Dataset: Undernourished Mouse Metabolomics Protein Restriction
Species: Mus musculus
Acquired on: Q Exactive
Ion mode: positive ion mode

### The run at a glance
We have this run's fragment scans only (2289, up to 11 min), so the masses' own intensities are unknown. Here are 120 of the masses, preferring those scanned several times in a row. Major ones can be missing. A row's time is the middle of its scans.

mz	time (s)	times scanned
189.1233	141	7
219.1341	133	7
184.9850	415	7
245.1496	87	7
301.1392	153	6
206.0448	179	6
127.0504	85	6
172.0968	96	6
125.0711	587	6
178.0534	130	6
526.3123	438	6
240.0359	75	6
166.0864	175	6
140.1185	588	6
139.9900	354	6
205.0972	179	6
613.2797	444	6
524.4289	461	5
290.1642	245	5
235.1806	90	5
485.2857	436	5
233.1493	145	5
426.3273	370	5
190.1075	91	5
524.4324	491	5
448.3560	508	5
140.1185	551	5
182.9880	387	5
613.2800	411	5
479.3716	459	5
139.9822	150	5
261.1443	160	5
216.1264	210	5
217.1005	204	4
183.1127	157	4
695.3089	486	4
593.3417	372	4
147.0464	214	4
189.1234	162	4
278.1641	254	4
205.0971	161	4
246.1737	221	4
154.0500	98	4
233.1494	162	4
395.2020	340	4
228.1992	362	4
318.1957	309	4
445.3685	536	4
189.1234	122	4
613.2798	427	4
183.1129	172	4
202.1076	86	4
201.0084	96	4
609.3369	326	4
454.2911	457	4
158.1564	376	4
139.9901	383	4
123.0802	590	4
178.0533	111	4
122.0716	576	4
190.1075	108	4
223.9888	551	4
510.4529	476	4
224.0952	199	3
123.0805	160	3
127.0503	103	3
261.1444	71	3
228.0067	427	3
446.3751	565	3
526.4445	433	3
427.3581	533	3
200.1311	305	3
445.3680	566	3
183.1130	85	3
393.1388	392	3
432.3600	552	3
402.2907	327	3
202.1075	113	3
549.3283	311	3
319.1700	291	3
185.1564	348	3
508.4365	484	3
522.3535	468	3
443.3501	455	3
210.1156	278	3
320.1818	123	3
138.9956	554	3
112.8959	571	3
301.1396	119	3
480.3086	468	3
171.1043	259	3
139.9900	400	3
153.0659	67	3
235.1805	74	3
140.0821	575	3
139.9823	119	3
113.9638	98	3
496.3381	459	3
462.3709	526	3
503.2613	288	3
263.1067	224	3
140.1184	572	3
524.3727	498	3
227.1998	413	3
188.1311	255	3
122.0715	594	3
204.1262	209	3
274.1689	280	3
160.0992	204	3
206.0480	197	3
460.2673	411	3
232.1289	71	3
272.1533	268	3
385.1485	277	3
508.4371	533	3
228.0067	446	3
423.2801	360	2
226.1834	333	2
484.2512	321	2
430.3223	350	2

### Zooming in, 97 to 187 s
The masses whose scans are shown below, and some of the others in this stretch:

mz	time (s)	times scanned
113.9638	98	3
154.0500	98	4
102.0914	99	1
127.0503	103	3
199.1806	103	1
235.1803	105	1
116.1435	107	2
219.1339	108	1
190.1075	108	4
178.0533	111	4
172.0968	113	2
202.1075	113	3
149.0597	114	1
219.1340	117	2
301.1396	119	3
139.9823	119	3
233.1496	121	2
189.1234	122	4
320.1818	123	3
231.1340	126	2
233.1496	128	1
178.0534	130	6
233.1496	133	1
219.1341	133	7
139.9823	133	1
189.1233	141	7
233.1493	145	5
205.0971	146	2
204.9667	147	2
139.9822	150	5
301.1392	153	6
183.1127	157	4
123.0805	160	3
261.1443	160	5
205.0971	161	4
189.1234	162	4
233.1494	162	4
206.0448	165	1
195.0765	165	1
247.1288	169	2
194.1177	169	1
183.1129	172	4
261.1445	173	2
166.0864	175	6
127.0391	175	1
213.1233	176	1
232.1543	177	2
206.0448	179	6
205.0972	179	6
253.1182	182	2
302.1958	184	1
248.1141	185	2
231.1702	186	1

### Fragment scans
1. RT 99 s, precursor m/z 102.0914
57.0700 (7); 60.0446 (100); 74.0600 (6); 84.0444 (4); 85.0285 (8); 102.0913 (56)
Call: Composition C5H12NO+; not identified further.
Peak formulas, by exact mass: 57.0700: C4H9+ (CH3NO lost); 60.0446: C2H6NO+ (C3H6 lost); 74.0600: C3H8NO+ (C2H4 lost); 102.0913: precursor

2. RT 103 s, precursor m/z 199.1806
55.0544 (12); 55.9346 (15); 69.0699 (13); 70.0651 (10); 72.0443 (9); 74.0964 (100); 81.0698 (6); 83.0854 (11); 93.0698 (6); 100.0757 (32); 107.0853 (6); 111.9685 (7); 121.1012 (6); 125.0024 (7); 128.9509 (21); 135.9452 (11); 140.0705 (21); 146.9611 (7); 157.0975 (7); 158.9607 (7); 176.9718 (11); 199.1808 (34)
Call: C11H23N2O+; most likely C11H22N2O as [M+H]+. No structure assigned.
Chance of each structure for C11H22N2O [M+H]+: 0.45 3-cyclohexyl-1,1-diethylurea, CCN(CC)C(=O)NC1CCCCC1; 0.55 not listed
Peak formulas, by exact mass: 55.0544: C4H7+ (C7H16N2O lost); 69.0699: C5H9+ (C6H14N2O lost); 70.0651: C4H8N+ (C7H15NO lost); 72.0443: C3H6NO+ (C8H17N lost); 74.0964: C4H12N+ (C7H11NO lost); 81.0698: C6H9+ (C5H14N2O lost); 83.0854: C6H11+ (C5H12N2O lost); 93.0698: C7H9+; 100.0757: C5H10NO+ (C6H13N lost); 107.0853: C8H11+; 121.1012: C9H13+; 199.1808: precursor

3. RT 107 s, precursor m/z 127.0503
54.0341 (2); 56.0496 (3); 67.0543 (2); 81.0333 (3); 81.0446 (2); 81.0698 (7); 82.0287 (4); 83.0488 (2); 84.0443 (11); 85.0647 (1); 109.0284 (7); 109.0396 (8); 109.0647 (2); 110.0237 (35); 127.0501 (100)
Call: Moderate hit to Thymine, Cc1cnc(O)nc1O; C5H6N2O2 as [M+H]+. The formula is firmer than the structure.
Peak formulas, by exact mass: 54.0341: C3H4N+ (C2H3NO2 lost); 56.0496: C3H6N+ (C2HNO2 lost); 81.0446: C4H5N2+ (CH2O2 lost); 82.0287: C4H4NO+ (CH3NO lost); 84.0443: C4H6NO+ (HNCO lost); 109.0396: C5H5N2O+ (H2O lost); 110.0237: C5H4NO2+ (NH3 lost); 127.0501: precursor

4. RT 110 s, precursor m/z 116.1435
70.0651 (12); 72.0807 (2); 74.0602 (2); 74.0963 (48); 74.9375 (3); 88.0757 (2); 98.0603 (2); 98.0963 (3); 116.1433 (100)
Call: C7H18N+; most likely C7H17N as [M+H]+. No structure assigned.
Chance of each structure for C7H17N [M+H]+: 0.09 N,N-diethylpropan-2-amine, CCN(CC)C(C)C; 0.08 N-methyl-N-propan-2-ylpropan-2-amine, CC(C)N(C)C(C)C; 0.06 CCCN(CC)CC; 0.04 methanidyl(dipropyl)azanium, [CH2-][NH+](CCC)CCC; 0.73 not listed
Peak formulas, by exact mass: 72.0807: C4H10N+ (C3H8 lost); 74.0963: C4H12N+ (C3H6 lost); 116.1433: precursor

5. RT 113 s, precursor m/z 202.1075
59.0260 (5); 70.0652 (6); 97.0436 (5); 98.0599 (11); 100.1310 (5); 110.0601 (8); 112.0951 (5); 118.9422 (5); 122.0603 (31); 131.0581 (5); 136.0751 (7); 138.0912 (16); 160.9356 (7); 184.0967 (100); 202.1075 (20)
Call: Composition C9H16NO4+; not identified further.
Peak formulas, by exact mass: 70.0652: C4H8N+ (C5H8O4 lost); 98.0599: C5H8NO+ (C4H8O3 lost); 110.0601: C6H8NO+ (C3H8O3 lost); 122.0603: C7H8NO+; 136.0751: C8H10NO+; 138.0912: C8H12NO+ (CH2O2 + H2O lost); 184.0967: C9H14NO3+ (H2O lost); 202.1075: precursor

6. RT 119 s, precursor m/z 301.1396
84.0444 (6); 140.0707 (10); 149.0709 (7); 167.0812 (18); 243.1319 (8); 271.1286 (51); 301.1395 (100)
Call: Best ion formula, uncertain: C16H22NaO4+. Another ion of the same compound would help confirm this.

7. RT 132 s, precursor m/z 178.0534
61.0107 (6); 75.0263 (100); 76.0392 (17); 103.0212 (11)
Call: C6H12NO3S+; most likely C6H11NO3S as [M+H]+. No structure assigned. Likely class: Carboxylic acids and derivatives.
Chance of each structure for C6H11NO3S [M+H]+: 0.20 2-(3-methylsulfanylpropanoylamino)acetic acid, CSCCC(=O)NCC(=O)O (in silico); 0.80 not listed
Peak formulas, by exact mass: 61.0107: C2H5S+ (C4H7NO3 lost); 75.0263: C3H7S+ (C3H5NO3 lost); 76.0392: C2H6NO2+ (C4H6OS lost); 103.0212: C4H7OS+ (C2H5NO2 lost)

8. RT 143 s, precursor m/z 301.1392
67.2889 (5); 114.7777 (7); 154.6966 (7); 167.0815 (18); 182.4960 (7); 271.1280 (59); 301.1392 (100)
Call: Best ion formula, uncertain: C16H22NaO4+. Another ion of the same compound would help confirm this.

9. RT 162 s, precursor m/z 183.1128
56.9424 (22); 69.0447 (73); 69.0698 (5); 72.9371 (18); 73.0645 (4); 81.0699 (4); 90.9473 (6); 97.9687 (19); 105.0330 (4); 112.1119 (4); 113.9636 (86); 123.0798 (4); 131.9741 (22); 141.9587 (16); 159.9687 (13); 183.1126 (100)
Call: Composition C9H15N2O2+; not identified further. Another ion of the same compound would help confirm this. Some main peaks are unassigned, so the spectrum may be mixed.

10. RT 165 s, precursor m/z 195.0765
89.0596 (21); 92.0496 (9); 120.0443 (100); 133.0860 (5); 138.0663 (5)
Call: C9H11N2O3+; most likely C9H10N2O3 as [M+H]+. No structure assigned.
Peak formulas, by exact mass: 92.0496: C6H6N+ (C3H5NO3 lost); 120.0443: C7H6NO+ (C2H5NO2 lost)

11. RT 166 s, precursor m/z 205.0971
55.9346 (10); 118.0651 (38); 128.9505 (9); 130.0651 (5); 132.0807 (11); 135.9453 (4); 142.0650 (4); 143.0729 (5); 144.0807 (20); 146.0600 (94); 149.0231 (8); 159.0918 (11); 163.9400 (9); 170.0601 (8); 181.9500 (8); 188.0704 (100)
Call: [M+H]+ of Tryptophan (C11H12N2O2); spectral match. c12ccccc1c(CC(N)C(=O)O)c[nH]2.
Peak formulas, by exact mass: 118.0651: C8H8N+ (piece *c1c[nH]c2ccccc12); 130.0651: C9H8N+ indolylmethyl (quinolinium); 132.0807: C9H10N+ (piece *Cc1c[nH]c2ccccc12); 142.0650: C10H8N+ (CH5NO2 lost); 144.0807: C10H10N+ (CH3NO2 lost); 146.0600: C9H8NO+ (C2H5NO lost); 159.0918: C10H11N2+ tryptophan immonium; 170.0601: C11H8NO+ (H2O + NH3 lost); 188.0704: C11H10NO2+ (NH3 lost)

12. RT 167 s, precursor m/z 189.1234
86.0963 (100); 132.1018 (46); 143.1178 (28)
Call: C8H17N2O3+; most likely C8H16N2O3 as [M+H]+. No structure assigned. Likely class: Carboxylic acids and derivatives.
Chance of each structure for C8H16N2O3 [M+H]+: 0.16 Gly-Ile, CCC(C)C(NC(=O)CN)C(=O)O; 0.12 Gly-Leu, CC(C)CC(NC(=O)CN)C(=O)O; 0.72 not listed
Peak formulas, by exact mass: 86.0963: C5H12N+ (C3H5NO3 lost); 132.1018: C6H14NO2+ (C2H3NO lost); 143.1178: C7H15N2O+ (CH2O2 lost)

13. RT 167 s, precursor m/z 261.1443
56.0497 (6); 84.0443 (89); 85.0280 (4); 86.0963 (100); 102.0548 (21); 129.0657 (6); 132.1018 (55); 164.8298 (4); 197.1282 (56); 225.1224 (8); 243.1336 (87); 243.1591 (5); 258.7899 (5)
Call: C11H21N2O5+; most likely C11H20N2O5 as [M+H]+. No structure assigned. Likely class: Carboxylic acids and derivatives.
Chance of each structure for C11H20N2O5 [M+H]+: 0.43 glutamylisoleucine, CCC(C)C(NC(=O)C(N)CCC(=O)O)C(=O)O; 0.03 Glu-Leu, CC(C)CC(NC(=O)C(N)CCC(=O)O)C(=O)O; 0.03 gamma-Glu-Ile, CCC(C)C(NC(=O)CCC(N)C(=O)O)C(=O)O; 0.51 not listed
Peak formulas, by exact mass: 56.0497: C3H6N+; 84.0443: C4H6NO+ (C7H15NO4 lost); 85.0280: C4H5O2+ (C7H16N2O3 lost); 86.0963: C5H12N+ (C6H9NO5 lost); 102.0548: C4H8NO2+ (C7H13NO3 lost); 129.0657: C5H9N2O2+ (C6H12O3 lost); 132.1018: C6H14NO2+ (C5H7NO3 lost); 197.1282: C10H17N2O2+ (CH2O2 + H2O lost); 225.1224: C11H17N2O3+ (2 H2O lost); 243.1336: C11H19N2O4+ (H2O lost)

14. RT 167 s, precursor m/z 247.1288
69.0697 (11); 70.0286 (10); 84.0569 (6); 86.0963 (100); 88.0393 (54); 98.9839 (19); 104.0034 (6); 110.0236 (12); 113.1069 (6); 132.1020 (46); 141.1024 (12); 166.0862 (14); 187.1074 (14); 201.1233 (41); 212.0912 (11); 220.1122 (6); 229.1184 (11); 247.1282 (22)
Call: Tentative: aspartylleucine (C10H18N2O5, [M+H]+), CC(C)CC(NC(=O)C(N)CC(=O)O)C(=O)O, or a close isomer.
Peak formulas, by exact mass: 69.0697: C5H9+ (C5H10N2O5 lost); 70.0286: C3H4NO+ (C7H15NO4 lost); 86.0963: C5H12N+ (C5H7NO5 lost); 88.0393: C3H6NO2+ (C7H13NO3 lost); 110.0236: C5H4NO2+; 113.1069: C6H13N2+ (C4H6O5 lost); 132.1020: C6H14NO2+ (C4H5NO3 lost); 141.1024: C7H13N2O+ (C3H6O4 lost); 166.0862: C9H12NO2+; 187.1074: C8H15N2O3+ (C2H4O2 lost); 201.1233: C9H17N2O3+ (CH2O2 lost); 212.0912: C10H14NO4+ (H2O + NH3 lost); 229.1184: C10H17N2O4+ (H2O lost); 247.1282: precursor

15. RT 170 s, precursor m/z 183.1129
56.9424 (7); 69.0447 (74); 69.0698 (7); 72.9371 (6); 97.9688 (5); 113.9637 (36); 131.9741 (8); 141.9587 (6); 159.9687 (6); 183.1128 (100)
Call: Composition C9H15N2O2+; not identified further. Another ion of the same compound would help confirm this.
Peak formulas, by exact mass: 69.0447: C3H5N2+ (C6H10O2 lost); 69.0698: C5H9+ (C4H6N2O2 lost); 183.1128: precursor

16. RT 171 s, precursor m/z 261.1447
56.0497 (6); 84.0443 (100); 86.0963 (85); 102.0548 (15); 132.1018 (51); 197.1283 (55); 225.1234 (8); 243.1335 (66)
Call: C11H21N2O5+; most likely C11H20N2O5 as [M+H]+. No structure assigned. Likely class: Carboxylic acids and derivatives.
Chance of each structure for C11H20N2O5 [M+H]+: 0.43 glutamylisoleucine, CCC(C)C(NC(=O)C(N)CCC(=O)O)C(=O)O; 0.03 Glu-Leu, CC(C)CC(NC(=O)C(N)CCC(=O)O)C(=O)O; 0.03 gamma-Glu-Ile, CCC(C)C(NC(=O)CCC(N)C(=O)O)C(=O)O; 0.51 not listed
Peak formulas, by exact mass: 56.0497: C3H6N+; 84.0443: C4H6NO+ (C7H15NO4 lost); 86.0963: C5H12N+ (C6H9NO5 lost); 102.0548: C4H8NO2+ (C7H13NO3 lost); 132.1018: C6H14NO2+ (C5H7NO3 lost); 197.1283: C10H17N2O2+ (CH2O2 + H2O lost); 225.1234: C11H17N2O3+ (2 H2O lost); 243.1335: C11H19N2O4+ (H2O lost)

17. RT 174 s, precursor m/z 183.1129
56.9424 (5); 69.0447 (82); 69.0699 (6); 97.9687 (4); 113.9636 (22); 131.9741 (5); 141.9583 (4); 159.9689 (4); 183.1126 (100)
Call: Composition C9H15N2O2+; not identified further. Another ion of the same compound would help confirm this.
Peak formulas, by exact mass: 69.0447: C3H5N2+ (C6H10O2 lost); 69.0699: C5H9+ (C4H6N2O2 lost); 183.1126: precursor

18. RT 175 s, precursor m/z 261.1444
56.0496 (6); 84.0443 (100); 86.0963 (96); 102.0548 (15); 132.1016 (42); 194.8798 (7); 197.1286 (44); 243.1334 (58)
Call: C11H21N2O5+; most likely C11H20N2O5 as [M+H]+. No structure assigned.
Chance of each structure for C11H20N2O5 [M+H]+: 0.43 glutamylisoleucine, CCC(C)C(NC(=O)C(N)CCC(=O)O)C(=O)O; 0.03 Glu-Leu, CC(C)CC(NC(=O)C(N)CCC(=O)O)C(=O)O; 0.03 gamma-Glu-Ile, CCC(C)C(NC(=O)CCC(N)C(=O)O)C(=O)O; 0.51 not listed
Peak formulas, by exact mass: 56.0496: C3H6N+; 84.0443: C4H6NO+ (C7H15NO4 lost); 86.0963: C5H12N+ (C6H9NO5 lost); 102.0548: C4H8NO2+ (C7H13NO3 lost); 132.1016: C6H14NO2+ (C5H7NO3 lost); 197.1286: C10H17N2O2+ (CH2O2 + H2O lost); 243.1334: C11H19N2O4+ (H2O lost)

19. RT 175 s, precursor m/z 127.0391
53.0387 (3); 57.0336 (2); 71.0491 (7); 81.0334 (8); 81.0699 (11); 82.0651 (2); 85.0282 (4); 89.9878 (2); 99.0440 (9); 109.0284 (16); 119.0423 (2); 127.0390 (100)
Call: Composition C6H7O3+; not identified further.
Peak formulas, by exact mass: 53.0387: C4H5+ (C2H2O3 lost); 57.0336: C3H5O+ (C3H2O2 lost); 71.0491: C4H7O+ (C2O2 lost); 81.0334: C5H5O+ (CH2O2 lost); 85.0282: C4H5O2+ (C2H2O lost); 99.0440: C5H7O2+ (CO lost); 109.0284: C6H5O2+ (H2O lost); 127.0390: precursor

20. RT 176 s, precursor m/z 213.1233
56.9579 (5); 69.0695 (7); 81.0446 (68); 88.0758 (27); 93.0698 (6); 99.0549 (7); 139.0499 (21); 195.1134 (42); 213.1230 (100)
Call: Composition C10H17N2O3+; not identified further. Likely class: Carboxylic acids and derivatives.
Peak formulas, by exact mass: 69.0695: C5H9+ (C5H8N2O3 lost); 81.0446: C4H5N2+ (C6H12O3 lost); 88.0758: C4H10NO+ (C6H7NO2 lost); 93.0698: C7H9+ (C3H8N2O3 lost); 99.0549: C4H7N2O+ (C6H10O2 lost); 139.0499: C6H7N2O2+ (C4H10O lost); 195.1134: C10H15N2O2+ (H2O lost); 213.1230: precursor

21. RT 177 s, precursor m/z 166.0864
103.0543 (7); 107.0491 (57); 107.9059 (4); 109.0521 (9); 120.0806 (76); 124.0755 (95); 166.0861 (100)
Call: Composition C9H12NO2+; not identified further. Possibly formed in the source.
Peak formulas, by exact mass: 103.0543: C8H7+ (CH5NO2 lost); 107.0491: C7H7O+ (C2H5NO lost); 120.0806: C8H10N+ (CH2O2 lost); 124.0755: C7H10NO+ (C2H2O lost); 166.0861: precursor

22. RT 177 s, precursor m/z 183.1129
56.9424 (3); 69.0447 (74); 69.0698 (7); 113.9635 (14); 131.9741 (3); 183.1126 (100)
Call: Composition C9H15N2O2+; not identified further. Another ion of the same compound would help confirm this.
Peak formulas, by exact mass: 69.0447: C3H5N2+ (C6H10O2 lost); 69.0698: C5H9+ (C4H6N2O2 lost); 183.1126: precursor

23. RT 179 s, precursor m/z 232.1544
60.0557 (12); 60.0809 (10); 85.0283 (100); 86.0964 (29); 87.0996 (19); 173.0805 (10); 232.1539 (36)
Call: [M+H]+ of CAR 4:0, C11H21NO4 (rule-based lipid annotation).
Peak formulas, by exact mass: 60.0809: C3H10N+ (C8H12O4 lost); 85.0283: C4H5O2+ (C7H17NO2 lost); 86.0964: C5H12N+ (C6H10O4 lost); 173.0805: C8H13O4+ (C3H9N lost); 232.1539: precursor

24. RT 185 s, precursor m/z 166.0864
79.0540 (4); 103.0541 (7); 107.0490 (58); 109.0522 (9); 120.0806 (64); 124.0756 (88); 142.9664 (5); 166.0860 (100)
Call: Composition C9H12NO2+; not identified further. Possibly formed in the source.
Peak formulas, by exact mass: 79.0540: C6H7+ (C3H5NO2 lost); 103.0541: C8H7+ (CH5NO2 lost); 107.0490: C7H7O+ (C2H5NO lost); 120.0806: C8H10N+ (CH2O2 lost); 124.0756: C7H10NO+ (C2H2O lost); 166.0860: precursor

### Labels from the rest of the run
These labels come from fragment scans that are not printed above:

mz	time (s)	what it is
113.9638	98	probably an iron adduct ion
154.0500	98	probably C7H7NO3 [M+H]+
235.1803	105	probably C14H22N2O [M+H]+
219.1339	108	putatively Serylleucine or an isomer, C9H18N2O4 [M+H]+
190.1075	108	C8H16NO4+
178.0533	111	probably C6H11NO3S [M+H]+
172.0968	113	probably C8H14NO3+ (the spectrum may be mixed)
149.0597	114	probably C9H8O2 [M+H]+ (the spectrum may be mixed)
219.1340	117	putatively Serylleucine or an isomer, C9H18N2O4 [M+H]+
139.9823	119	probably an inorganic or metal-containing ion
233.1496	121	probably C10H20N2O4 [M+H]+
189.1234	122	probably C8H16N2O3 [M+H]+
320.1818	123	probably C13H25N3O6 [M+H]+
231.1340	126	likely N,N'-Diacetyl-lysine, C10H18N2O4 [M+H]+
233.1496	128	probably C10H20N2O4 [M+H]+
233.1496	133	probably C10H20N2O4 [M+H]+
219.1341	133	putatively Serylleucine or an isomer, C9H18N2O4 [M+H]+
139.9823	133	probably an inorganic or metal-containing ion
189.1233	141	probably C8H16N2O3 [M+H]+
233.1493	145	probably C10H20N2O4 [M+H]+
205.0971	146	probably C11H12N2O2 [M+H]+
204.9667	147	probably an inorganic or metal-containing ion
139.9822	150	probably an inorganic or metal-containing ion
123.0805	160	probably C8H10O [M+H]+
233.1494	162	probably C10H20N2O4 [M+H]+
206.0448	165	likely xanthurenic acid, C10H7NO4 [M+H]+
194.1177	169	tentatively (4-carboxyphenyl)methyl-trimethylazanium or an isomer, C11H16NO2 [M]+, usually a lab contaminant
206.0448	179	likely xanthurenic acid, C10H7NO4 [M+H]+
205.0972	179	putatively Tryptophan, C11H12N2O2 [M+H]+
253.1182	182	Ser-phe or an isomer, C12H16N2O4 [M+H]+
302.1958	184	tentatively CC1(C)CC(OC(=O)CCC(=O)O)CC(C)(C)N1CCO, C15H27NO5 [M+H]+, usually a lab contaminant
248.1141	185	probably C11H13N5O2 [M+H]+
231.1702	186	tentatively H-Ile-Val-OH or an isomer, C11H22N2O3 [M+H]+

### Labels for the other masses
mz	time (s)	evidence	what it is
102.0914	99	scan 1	C5H12NO+
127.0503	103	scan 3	tentatively Thymine or an isomer, C5H6N2O2 [M+H]+
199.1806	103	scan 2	probably C11H22N2O [M+H]+
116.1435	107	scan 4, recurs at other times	probably C7H17N [M+H]+ (perhaps background, or a peak's tail)
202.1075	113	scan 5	C9H16NO4+
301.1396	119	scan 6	tentatively C16H22NaO4+
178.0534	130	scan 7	probably C6H11NO3S [M+H]+
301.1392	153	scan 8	tentatively C16H22NaO4+
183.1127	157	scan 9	probably C9H15N2O2+ (the spectrum may be mixed)
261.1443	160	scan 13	probably C11H20N2O5 [M+H]+
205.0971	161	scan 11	putatively Tryptophan, C11H12N2O2 [M+H]+
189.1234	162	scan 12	probably C8H16N2O3 [M+H]+
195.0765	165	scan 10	probably C9H10N2O3 [M+H]+
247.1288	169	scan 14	tentatively aspartylleucine or an isomer, C10H18N2O5 [M+H]+
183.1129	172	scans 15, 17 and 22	probably C9H15N2O2+
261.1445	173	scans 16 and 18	probably C11H20N2O5 [M+H]+
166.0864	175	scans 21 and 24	C9H12NO2+
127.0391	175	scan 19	C6H7O3+
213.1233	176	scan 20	C10H17N2O3+
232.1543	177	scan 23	CAR 4:0, C11H21NO4 [M+H]+